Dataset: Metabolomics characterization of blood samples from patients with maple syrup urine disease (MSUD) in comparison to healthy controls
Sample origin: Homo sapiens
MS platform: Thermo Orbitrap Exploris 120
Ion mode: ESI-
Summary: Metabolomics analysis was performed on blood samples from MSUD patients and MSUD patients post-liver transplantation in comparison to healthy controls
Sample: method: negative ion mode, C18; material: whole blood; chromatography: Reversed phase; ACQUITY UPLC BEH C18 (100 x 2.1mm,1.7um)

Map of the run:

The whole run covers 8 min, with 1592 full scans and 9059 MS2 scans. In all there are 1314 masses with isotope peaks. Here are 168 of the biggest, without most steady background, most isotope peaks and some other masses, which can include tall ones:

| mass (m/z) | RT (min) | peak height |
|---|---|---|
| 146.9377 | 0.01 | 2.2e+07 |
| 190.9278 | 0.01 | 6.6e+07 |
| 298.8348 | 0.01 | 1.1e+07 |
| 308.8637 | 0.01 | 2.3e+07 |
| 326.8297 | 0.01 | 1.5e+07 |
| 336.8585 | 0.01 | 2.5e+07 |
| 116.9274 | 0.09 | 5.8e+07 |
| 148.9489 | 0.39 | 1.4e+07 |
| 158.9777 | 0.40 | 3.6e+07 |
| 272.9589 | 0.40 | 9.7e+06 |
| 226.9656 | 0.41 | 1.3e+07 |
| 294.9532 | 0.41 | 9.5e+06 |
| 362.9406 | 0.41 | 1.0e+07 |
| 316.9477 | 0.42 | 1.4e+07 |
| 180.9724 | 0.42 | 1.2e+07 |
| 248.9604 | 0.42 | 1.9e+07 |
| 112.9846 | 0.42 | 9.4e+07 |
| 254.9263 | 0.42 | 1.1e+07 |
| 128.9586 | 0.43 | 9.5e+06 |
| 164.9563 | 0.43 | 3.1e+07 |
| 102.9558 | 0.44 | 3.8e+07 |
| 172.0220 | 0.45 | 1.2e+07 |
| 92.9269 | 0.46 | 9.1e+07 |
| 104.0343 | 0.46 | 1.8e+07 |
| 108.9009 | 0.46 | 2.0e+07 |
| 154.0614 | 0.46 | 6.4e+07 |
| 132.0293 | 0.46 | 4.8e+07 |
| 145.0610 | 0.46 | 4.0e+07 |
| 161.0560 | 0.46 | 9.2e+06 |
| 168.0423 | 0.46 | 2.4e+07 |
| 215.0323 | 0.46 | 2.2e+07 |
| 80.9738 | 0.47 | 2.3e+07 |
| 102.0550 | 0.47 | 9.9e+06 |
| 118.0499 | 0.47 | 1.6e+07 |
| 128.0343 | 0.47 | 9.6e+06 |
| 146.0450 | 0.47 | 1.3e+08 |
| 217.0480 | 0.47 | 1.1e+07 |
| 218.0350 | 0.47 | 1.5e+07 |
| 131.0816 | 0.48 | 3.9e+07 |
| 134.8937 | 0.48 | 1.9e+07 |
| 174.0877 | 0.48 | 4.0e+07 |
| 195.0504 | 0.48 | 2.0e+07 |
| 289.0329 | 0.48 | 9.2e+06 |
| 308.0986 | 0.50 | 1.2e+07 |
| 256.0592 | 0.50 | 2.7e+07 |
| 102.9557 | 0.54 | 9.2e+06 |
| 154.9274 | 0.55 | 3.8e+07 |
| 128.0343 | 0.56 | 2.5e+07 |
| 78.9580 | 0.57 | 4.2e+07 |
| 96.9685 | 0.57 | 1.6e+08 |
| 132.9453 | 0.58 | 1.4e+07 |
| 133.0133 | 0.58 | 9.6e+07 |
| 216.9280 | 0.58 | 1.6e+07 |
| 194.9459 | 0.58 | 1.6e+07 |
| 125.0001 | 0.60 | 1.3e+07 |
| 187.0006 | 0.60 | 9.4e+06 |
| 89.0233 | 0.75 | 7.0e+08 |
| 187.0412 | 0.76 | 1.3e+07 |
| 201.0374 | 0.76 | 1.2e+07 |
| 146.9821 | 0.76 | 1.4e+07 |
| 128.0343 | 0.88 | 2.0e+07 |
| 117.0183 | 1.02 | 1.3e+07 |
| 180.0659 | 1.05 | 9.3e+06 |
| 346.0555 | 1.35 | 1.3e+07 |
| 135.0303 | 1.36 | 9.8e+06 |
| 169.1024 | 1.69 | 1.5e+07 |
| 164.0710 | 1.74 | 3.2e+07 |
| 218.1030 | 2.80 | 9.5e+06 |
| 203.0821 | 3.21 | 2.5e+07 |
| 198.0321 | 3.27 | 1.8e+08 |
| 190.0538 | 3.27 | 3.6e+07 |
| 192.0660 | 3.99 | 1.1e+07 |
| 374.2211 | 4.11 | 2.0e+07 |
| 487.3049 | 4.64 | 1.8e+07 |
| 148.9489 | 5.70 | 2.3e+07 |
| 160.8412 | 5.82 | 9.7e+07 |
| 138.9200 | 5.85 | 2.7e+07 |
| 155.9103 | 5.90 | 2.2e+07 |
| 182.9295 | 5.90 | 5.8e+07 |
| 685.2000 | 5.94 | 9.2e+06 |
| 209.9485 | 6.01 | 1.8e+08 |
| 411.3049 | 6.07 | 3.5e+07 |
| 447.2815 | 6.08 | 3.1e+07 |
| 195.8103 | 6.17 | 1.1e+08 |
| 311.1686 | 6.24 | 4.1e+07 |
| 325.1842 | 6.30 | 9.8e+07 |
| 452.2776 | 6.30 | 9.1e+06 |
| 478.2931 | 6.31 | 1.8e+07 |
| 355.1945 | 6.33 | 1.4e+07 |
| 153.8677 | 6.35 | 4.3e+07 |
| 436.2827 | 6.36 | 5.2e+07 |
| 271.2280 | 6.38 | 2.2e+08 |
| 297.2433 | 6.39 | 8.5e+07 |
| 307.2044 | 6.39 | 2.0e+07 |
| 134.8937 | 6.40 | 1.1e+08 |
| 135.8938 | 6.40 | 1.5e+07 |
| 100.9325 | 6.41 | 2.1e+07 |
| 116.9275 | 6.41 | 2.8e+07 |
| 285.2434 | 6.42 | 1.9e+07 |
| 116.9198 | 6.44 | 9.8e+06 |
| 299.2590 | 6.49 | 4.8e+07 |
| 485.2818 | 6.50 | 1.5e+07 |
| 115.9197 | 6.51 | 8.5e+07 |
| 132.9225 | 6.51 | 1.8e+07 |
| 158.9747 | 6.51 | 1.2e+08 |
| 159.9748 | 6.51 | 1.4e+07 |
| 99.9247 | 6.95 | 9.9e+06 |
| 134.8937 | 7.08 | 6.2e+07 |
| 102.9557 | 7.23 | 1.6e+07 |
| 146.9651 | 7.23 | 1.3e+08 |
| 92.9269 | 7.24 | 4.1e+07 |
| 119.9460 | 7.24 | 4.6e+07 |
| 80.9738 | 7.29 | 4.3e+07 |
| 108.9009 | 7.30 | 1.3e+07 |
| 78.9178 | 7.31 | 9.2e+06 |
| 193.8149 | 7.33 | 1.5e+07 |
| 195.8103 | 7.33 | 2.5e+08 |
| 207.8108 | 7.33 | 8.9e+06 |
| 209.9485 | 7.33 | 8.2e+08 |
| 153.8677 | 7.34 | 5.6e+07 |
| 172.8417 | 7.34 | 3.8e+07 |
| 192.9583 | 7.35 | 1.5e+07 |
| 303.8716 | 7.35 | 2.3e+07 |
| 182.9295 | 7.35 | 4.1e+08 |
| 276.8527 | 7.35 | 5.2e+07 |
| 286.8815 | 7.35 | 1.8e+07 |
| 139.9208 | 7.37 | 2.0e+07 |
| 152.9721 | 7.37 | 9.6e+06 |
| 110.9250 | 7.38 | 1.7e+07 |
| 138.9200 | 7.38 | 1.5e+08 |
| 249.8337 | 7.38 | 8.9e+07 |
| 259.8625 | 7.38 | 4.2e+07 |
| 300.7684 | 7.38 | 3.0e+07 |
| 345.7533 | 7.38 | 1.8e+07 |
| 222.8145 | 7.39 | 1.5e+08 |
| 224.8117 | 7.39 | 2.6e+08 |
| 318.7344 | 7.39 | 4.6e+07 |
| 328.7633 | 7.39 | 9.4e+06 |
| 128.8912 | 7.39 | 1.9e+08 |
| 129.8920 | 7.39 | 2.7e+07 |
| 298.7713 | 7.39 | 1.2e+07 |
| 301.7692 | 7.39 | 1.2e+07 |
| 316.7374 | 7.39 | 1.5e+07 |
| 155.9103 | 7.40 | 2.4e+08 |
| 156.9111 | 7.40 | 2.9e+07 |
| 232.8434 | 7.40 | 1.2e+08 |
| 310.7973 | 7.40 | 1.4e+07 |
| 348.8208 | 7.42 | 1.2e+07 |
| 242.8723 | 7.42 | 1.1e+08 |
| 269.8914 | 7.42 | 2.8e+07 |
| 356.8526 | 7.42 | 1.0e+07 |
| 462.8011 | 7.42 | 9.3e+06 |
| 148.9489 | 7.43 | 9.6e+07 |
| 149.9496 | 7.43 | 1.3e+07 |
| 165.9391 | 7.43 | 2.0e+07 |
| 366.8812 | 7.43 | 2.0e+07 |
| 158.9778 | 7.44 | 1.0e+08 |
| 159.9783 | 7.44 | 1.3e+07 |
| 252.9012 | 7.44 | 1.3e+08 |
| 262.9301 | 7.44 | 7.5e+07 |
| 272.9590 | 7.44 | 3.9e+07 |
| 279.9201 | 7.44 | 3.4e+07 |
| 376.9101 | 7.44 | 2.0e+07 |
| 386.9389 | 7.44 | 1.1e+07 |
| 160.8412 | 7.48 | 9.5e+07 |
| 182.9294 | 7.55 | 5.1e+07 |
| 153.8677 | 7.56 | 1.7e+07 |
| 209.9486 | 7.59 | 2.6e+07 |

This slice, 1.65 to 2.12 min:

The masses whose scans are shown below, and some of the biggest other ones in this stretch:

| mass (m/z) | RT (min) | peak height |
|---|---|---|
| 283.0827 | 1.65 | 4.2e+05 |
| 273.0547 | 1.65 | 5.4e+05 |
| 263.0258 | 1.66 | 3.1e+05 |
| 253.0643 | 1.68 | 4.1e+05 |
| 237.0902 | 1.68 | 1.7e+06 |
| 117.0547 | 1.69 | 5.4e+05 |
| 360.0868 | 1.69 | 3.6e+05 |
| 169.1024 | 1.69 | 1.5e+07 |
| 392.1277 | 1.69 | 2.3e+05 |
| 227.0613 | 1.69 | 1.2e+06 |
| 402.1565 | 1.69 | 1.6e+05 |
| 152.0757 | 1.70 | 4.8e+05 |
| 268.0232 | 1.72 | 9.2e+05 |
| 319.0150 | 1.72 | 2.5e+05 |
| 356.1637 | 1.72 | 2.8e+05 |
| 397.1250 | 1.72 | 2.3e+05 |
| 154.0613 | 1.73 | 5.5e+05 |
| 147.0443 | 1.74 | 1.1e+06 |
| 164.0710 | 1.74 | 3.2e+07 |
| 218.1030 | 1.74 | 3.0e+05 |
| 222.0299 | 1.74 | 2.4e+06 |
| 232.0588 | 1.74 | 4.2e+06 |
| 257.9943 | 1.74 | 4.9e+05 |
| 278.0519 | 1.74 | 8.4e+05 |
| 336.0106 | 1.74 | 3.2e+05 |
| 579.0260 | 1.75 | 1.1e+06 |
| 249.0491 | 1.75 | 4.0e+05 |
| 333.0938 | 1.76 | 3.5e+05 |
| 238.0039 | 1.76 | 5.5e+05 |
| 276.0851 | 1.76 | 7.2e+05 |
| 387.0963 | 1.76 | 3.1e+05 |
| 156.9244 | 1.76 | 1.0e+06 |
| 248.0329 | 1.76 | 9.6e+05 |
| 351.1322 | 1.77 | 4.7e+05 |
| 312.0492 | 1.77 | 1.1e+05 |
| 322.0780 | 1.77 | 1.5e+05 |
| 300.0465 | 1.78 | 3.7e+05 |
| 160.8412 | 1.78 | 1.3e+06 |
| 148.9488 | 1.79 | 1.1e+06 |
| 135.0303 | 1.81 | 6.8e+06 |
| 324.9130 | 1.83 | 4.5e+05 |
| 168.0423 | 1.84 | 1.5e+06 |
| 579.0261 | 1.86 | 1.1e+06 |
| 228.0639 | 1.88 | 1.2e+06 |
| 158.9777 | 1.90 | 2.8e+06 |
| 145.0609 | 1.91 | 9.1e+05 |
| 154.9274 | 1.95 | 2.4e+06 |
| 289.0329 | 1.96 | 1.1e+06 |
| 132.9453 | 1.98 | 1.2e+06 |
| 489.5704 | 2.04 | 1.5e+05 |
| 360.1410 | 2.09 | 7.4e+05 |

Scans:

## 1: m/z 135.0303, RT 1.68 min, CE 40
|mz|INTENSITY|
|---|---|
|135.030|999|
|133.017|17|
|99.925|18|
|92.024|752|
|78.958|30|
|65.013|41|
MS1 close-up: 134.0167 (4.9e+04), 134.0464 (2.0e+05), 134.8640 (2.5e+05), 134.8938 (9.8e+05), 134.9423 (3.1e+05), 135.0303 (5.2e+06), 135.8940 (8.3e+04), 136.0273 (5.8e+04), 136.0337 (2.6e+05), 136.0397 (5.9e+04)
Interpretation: Ion formula C5H3N4O-; adduct and structure open. Estimated probability 0.94. Likely class: Imidazopyrimidines. This scan alone may not settle the call.
Peak formulas, by exact mass:
65.013: C3HN2- (loss of C2H2N2O)
92.024: C4H2N3- (loss of HNCO)
135.030: precursor

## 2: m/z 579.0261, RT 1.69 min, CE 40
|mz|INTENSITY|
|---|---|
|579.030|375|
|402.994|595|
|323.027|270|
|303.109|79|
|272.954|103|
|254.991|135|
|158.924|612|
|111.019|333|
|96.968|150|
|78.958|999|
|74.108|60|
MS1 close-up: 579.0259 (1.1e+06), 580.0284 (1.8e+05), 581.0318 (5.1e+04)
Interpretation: Level 2: Uridine 5'-diphosphoglucuronic acid | C15H22N2O18P2 | [M-H]- | O=C(O)C1OC(OP(=O)(O)OP(=O)(O)OCC2OC(n3ccc(=O)[nH]c3=O)C(O)C2O)C(O)C(O)C1O Stereochemistry is not determined. Compound class: Nucleosides, nucleotides, and analogues > Pyrimidine nucleotides.
Peak formulas, by exact mass:
78.958: O3P-
96.968: H2O4P-
111.019: C4H3N2O2-

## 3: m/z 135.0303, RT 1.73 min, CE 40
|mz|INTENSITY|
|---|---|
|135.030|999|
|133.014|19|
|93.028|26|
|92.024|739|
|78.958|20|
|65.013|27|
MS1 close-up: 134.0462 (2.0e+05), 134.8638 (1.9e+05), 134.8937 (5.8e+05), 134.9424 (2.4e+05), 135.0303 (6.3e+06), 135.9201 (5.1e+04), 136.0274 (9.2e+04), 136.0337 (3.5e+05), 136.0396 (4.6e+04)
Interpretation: Ion formula C5H3N4O-; adduct and structure open. Estimated probability 1.00. Likely class: Imidazopyrimidines.
Peak formulas, by exact mass:
92.024: C4H2N3- (loss of HNCO)
135.030: precursor

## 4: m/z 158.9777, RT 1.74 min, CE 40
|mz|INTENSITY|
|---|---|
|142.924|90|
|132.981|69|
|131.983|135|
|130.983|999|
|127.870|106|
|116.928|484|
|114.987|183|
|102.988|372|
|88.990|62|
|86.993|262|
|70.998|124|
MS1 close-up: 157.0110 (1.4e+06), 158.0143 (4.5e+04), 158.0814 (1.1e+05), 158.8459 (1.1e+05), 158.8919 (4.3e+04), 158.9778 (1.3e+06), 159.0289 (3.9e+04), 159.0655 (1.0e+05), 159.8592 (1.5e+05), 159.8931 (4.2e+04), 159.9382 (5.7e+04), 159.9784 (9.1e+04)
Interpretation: Precursor loses CO to 130.983, CO2 to 114.987.

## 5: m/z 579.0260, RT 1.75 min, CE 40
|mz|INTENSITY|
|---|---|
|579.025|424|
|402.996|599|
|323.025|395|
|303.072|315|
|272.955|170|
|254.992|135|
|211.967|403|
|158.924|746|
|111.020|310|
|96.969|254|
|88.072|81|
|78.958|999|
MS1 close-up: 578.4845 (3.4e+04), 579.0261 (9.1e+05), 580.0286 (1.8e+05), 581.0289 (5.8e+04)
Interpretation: [M-H]- of C15H22N2O18P2; probably Uridine 5'-diphosphoglucuronic acid, O=C(O)C1OC(OP(=O)(O)OP(=O)(O)OCC2OC(n3ccc(=O)[nH]c3=O)C(O)C2O)C(O)C(O)C1O or a near isomer. Estimated probability 0.89. Likely class: Pyrimidine nucleotides.
Peak formulas, by exact mass:
78.958: O3P-
96.969: H2O4P-
111.020: C4H3N2O2-
323.025: C9H12N2O9P-
579.025: precursor

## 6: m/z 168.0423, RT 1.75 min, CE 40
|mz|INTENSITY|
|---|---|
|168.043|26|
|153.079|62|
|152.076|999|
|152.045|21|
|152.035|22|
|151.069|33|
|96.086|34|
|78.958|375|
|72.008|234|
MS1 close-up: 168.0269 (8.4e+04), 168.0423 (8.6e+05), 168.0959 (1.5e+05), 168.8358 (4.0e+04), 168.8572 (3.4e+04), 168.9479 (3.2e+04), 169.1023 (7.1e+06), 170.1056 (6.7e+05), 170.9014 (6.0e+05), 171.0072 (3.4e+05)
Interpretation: Best ion formula, uncertain: C4H11NO4P-. This scan alone may not settle the call. Some main peaks are unassigned, so the spectrum may be mixed.

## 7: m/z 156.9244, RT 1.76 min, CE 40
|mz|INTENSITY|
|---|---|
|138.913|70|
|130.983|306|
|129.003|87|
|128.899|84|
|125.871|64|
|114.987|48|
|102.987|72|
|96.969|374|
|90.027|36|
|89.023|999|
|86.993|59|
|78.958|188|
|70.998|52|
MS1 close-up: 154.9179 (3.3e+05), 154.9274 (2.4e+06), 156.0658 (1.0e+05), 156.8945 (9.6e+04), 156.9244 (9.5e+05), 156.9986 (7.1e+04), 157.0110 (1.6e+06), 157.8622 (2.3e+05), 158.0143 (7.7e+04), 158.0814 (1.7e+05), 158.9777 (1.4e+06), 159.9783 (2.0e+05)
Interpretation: Likely inorganic or metal-containing ion. Estimated probability 0.80. The spectrum may be mixed.

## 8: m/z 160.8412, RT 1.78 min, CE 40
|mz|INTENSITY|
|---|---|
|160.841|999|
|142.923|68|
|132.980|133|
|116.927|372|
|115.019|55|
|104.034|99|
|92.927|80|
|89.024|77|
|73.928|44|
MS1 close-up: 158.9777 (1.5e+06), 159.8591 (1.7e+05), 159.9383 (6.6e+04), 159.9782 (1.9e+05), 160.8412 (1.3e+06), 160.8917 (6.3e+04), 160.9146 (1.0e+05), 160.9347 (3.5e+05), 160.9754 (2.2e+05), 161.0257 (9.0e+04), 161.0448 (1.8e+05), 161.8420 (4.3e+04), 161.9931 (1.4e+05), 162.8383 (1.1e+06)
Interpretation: Likely inorganic or metal-containing ion. Estimated probability 0.80.

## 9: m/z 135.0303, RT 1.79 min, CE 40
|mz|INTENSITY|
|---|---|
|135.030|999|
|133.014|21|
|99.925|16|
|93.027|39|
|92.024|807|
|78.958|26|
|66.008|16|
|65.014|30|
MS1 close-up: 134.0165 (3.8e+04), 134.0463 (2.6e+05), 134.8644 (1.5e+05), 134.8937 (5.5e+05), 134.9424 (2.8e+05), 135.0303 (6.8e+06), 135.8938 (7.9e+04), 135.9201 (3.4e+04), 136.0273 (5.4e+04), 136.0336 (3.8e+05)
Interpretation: Ion formula C5H3N4O-; adduct and structure open. Estimated probability 0.93. Likely class: Imidazopyrimidines. This scan alone may not settle the call.
Peak formulas, by exact mass:
92.024: C4H2N3- (loss of HNCO)
135.030: precursor

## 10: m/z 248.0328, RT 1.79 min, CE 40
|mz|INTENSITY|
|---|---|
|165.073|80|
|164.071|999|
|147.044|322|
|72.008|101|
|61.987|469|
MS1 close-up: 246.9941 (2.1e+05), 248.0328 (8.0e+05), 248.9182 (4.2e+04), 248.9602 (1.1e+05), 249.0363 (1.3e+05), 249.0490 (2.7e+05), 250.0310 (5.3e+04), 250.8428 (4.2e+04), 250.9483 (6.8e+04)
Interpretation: Ranked ion formulas (unconfirmed): C9H11ClNO5- 0.17.

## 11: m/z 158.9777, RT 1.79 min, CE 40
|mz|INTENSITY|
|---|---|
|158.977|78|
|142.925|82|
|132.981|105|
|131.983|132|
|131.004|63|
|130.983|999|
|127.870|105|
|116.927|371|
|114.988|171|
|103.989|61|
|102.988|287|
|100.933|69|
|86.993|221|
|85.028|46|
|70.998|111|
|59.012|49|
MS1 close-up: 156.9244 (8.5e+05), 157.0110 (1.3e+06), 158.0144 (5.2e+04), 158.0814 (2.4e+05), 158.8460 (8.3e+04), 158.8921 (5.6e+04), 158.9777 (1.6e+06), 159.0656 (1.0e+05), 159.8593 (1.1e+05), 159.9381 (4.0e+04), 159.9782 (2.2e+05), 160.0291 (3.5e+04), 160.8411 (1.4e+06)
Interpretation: Precursor loses CO to 130.983, CO2 to 114.988.

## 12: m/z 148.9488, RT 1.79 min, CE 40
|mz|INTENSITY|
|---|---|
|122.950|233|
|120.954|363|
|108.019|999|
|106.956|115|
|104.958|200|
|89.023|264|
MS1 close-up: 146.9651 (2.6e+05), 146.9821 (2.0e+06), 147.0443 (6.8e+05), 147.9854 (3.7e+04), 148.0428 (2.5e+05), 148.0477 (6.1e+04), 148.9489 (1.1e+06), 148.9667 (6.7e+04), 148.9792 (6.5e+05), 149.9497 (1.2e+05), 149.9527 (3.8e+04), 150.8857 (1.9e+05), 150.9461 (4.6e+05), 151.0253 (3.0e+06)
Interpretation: Likely inorganic or metal-containing ion. Estimated probability 0.80.

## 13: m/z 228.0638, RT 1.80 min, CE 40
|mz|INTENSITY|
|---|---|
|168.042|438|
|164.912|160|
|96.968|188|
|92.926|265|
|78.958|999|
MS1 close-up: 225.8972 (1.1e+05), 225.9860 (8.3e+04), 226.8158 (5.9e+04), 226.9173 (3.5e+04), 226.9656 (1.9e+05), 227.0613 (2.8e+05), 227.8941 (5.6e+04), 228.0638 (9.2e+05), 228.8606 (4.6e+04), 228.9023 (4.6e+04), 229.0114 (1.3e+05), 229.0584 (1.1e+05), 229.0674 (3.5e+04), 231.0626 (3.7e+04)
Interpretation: Ion formula C6H15NO6P-; adduct and structure open. Estimated probability 1.00. Likely class: Organic phosphoric acids and derivatives.
Peak formulas, by exact mass:
78.958: O3P- (loss of C6H15NO3)
96.968: H2O4P- (loss of C6H13NO2)
168.042: C4H11NO4P- (loss of C2H4O2)

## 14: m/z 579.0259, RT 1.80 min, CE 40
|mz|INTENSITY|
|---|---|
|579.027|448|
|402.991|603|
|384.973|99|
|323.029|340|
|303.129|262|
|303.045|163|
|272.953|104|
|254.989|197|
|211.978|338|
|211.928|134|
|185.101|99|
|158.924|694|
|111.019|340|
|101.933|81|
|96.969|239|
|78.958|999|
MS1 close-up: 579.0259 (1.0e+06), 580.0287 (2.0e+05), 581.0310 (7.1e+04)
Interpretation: [M-H]- of C15H22N2O18P2; probably Uridine 5'-diphosphoglucuronic acid, O=C(O)C1OC(OP(=O)(O)OP(=O)(O)OCC2OC(n3ccc(=O)[nH]c3=O)C(O)C2O)C(O)C(O)C1O or a near isomer. Estimated probability 0.88. Likely class: Pyrimidine nucleotides.
Peak formulas, by exact mass:
78.958: O3P-
96.969: H2O4P-
111.019: C4H3N2O2-
211.978: C8H6O3P2-•
254.989: C6H8O9P-
303.129: C13H21NO7-•
323.029: C14H12O7P-
402.991: C9H13N2O12P2- (loss of C6H8O6)
579.027: precursor

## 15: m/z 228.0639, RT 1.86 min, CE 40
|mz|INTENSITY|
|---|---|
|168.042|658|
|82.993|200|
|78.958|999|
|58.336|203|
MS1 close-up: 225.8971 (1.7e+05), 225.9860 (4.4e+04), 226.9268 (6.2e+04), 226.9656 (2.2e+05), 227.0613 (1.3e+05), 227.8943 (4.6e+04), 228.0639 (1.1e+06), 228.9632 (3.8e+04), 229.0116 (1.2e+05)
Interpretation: Ion formula C6H15NO6P-; adduct and structure open. Estimated probability 1.00.
Peak formulas, by exact mass:
78.958: O3P- (loss of C6H15NO3)
168.042: C4H11NO4P- (loss of C2H4O2)

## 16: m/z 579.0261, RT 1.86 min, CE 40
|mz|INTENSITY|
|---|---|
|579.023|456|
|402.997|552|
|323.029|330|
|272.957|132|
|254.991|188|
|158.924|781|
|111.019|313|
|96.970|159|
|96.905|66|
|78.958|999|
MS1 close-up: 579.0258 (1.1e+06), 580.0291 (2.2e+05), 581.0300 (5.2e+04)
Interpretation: Putatively Uridine 5'-diphosphoglucuronic acid (C15H22N2O18P2, [M-H]-): O=C(O)C1OC(OP(=O)(O)OP(=O)(O)OCC2OC(n3ccc(=O)[nH]c3=O)C(O)C2O)C(O)C(O)C1O Isomers are not excluded. Compound class: Pyrimidine nucleotides.
Peak formulas, by exact mass:
78.958: O3P-
96.970: H2O4P-
111.019: C4H3N2O2-
579.023: precursor

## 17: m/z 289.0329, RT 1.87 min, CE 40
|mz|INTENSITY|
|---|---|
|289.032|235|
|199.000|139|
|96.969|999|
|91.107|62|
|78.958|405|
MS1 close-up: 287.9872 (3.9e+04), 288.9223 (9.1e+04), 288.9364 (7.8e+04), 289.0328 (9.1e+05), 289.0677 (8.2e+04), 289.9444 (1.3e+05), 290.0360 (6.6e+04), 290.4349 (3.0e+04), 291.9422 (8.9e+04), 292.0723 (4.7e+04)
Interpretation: C7H14O10P-; most likely C7H15O10P as [M-H]-. No structure assigned. Estimated probability 0.98. Likely class: Organooxygen compounds.
Possible structures for C7H15O10P [M-H]- (probability):
O=CC(O)C(O)C(O)C(O)C(O)COP(=O)(O)O: 0.11
O=P(O)(O)OCC1OC(O)(CO)C(O)C(O)C1O: 0.06
other: 0.83
Peak formulas, by exact mass:
78.958: O3P-
96.969: H2O4P- (loss of C7H12O6)
199.000: C4H8O7P- (loss of C3H6O3)
289.032: precursor

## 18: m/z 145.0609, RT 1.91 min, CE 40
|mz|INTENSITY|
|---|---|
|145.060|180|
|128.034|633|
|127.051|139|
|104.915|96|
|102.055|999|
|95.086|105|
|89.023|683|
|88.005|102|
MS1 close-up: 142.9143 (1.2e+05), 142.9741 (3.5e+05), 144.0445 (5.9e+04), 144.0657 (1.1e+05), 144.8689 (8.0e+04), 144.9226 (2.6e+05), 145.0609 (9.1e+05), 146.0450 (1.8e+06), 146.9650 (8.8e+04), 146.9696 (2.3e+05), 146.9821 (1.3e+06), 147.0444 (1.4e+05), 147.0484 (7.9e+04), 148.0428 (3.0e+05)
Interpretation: C5H9N2O3-; most likely C5H10N2O3 as [M-H]-. No structure assigned. Estimated probability 0.86.
Peak formulas, by exact mass:
89.023: C3H5O3- (loss of C2H4N2)
102.055: C4H8NO2- (loss of HNCO)
128.034: C5H6NO3- (loss of NH3)
145.060: precursor

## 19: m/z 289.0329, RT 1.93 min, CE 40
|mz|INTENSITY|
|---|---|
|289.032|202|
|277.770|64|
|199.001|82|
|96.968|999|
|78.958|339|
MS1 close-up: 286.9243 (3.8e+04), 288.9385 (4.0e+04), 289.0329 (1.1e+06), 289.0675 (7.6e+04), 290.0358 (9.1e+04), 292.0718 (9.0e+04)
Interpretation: C7H14O10P-; most likely C7H15O10P as [M-H]-. No structure assigned. Estimated probability 0.98. Likely class: Organooxygen compounds.
Possible structures for C7H15O10P [M-H]- (probability):
O=CC(O)C(O)C(O)C(O)C(O)COP(=O)(O)O: 0.11
O=P(O)(O)OCC1OC(O)(CO)C(O)C(O)C1O: 0.06
other: 0.83
Peak formulas, by exact mass:
78.958: O3P-
96.968: H2O4P- (loss of C7H12O6)
289.032: precursor

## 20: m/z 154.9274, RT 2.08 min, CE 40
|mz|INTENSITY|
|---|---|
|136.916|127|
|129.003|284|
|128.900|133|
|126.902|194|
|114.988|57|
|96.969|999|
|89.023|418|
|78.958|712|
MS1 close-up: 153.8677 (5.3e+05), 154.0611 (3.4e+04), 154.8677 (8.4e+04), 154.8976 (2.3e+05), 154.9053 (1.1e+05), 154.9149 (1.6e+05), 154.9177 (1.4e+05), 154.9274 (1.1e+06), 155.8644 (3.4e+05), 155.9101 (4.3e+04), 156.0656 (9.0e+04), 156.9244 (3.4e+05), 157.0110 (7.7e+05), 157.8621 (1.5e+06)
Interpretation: Likely inorganic or metal-containing ion. Estimated probability 0.80.

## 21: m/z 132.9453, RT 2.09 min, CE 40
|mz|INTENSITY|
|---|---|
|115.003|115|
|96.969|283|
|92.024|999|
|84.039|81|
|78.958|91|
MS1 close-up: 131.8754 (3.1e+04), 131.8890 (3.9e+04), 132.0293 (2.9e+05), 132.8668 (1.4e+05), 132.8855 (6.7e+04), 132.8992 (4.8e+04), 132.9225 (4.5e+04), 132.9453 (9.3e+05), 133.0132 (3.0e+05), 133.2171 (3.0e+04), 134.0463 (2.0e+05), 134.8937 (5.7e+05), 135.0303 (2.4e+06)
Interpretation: Precursor loses HCl to 96.969.

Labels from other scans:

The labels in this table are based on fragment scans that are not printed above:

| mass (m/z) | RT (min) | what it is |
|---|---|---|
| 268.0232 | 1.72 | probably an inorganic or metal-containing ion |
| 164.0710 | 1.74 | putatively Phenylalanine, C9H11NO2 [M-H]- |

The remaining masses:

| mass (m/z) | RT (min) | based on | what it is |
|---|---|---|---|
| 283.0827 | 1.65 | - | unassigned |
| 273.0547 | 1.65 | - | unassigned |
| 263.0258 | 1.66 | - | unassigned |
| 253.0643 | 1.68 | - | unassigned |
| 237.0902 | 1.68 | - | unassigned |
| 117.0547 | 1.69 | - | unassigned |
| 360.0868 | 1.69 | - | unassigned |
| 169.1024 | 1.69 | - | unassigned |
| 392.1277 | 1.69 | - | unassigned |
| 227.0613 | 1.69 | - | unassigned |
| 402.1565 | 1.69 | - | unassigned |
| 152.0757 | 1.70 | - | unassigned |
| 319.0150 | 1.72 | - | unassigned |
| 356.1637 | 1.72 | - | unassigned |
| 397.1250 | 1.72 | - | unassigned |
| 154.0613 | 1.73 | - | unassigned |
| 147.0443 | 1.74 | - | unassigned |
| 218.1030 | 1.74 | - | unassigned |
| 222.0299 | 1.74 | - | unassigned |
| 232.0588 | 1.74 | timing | probably [M-H+HCOONa]- of the molecule that gives 164.0710 (putatively Phenylalanine) |
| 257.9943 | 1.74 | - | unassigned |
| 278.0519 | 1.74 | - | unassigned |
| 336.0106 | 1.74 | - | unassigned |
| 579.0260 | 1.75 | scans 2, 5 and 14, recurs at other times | putatively Uridine 5'-diphosphoglucuronic acid or an isomer, C15H22N2O18P2 [M-H]- (perhaps background, or a peak's tail) |
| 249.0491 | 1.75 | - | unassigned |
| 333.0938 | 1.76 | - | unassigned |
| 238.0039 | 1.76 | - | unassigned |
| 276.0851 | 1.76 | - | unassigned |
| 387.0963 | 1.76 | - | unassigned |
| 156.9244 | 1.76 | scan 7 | probably an inorganic or metal-containing ion |
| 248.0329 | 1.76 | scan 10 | unassigned |
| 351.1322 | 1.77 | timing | probably [2M+Na-2H]- of the molecule that gives 164.0710 (putatively Phenylalanine) |
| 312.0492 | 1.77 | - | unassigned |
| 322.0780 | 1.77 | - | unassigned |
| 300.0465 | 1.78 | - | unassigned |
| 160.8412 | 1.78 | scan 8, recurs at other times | probably an inorganic or metal-containing ion (perhaps background, or a peak's tail) |
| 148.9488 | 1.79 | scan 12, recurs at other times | probably an inorganic or metal-containing ion (perhaps background, or a peak's tail) |
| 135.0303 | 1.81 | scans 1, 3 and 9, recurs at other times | probably C5H3N4O- (perhaps background, or a peak's tail) |
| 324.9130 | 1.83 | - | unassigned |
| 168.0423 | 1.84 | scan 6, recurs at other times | tentatively C4H11NO4P- (the spectrum may be mixed) (perhaps background, or a peak's tail) |
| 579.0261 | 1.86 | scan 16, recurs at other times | putatively Uridine 5'-diphosphoglucuronic acid or an isomer, C15H22N2O18P2 [M-H]- (perhaps background, or a peak's tail) |
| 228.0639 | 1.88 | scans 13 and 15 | C6H15NO6P- |
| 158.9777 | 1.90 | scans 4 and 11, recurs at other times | unassigned (perhaps background, or a peak's tail) |
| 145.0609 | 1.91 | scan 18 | probably C5H10N2O3 [M-H]- |
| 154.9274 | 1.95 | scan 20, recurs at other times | probably an inorganic or metal-containing ion (perhaps background, or a peak's tail) |
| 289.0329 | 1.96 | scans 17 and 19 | probably C7H15O10P [M-H]- |
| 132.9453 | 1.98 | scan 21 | unassigned |
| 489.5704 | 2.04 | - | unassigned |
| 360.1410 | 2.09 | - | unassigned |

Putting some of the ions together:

- At 1.74 min, 3 masses probably come from one molecule, putatively Phenylalanine (C9H11NO2): 164.0710 [M-H]-, 232.0588 [M-H+HCOONa]- and 351.1322 [2M+Na-2H]-.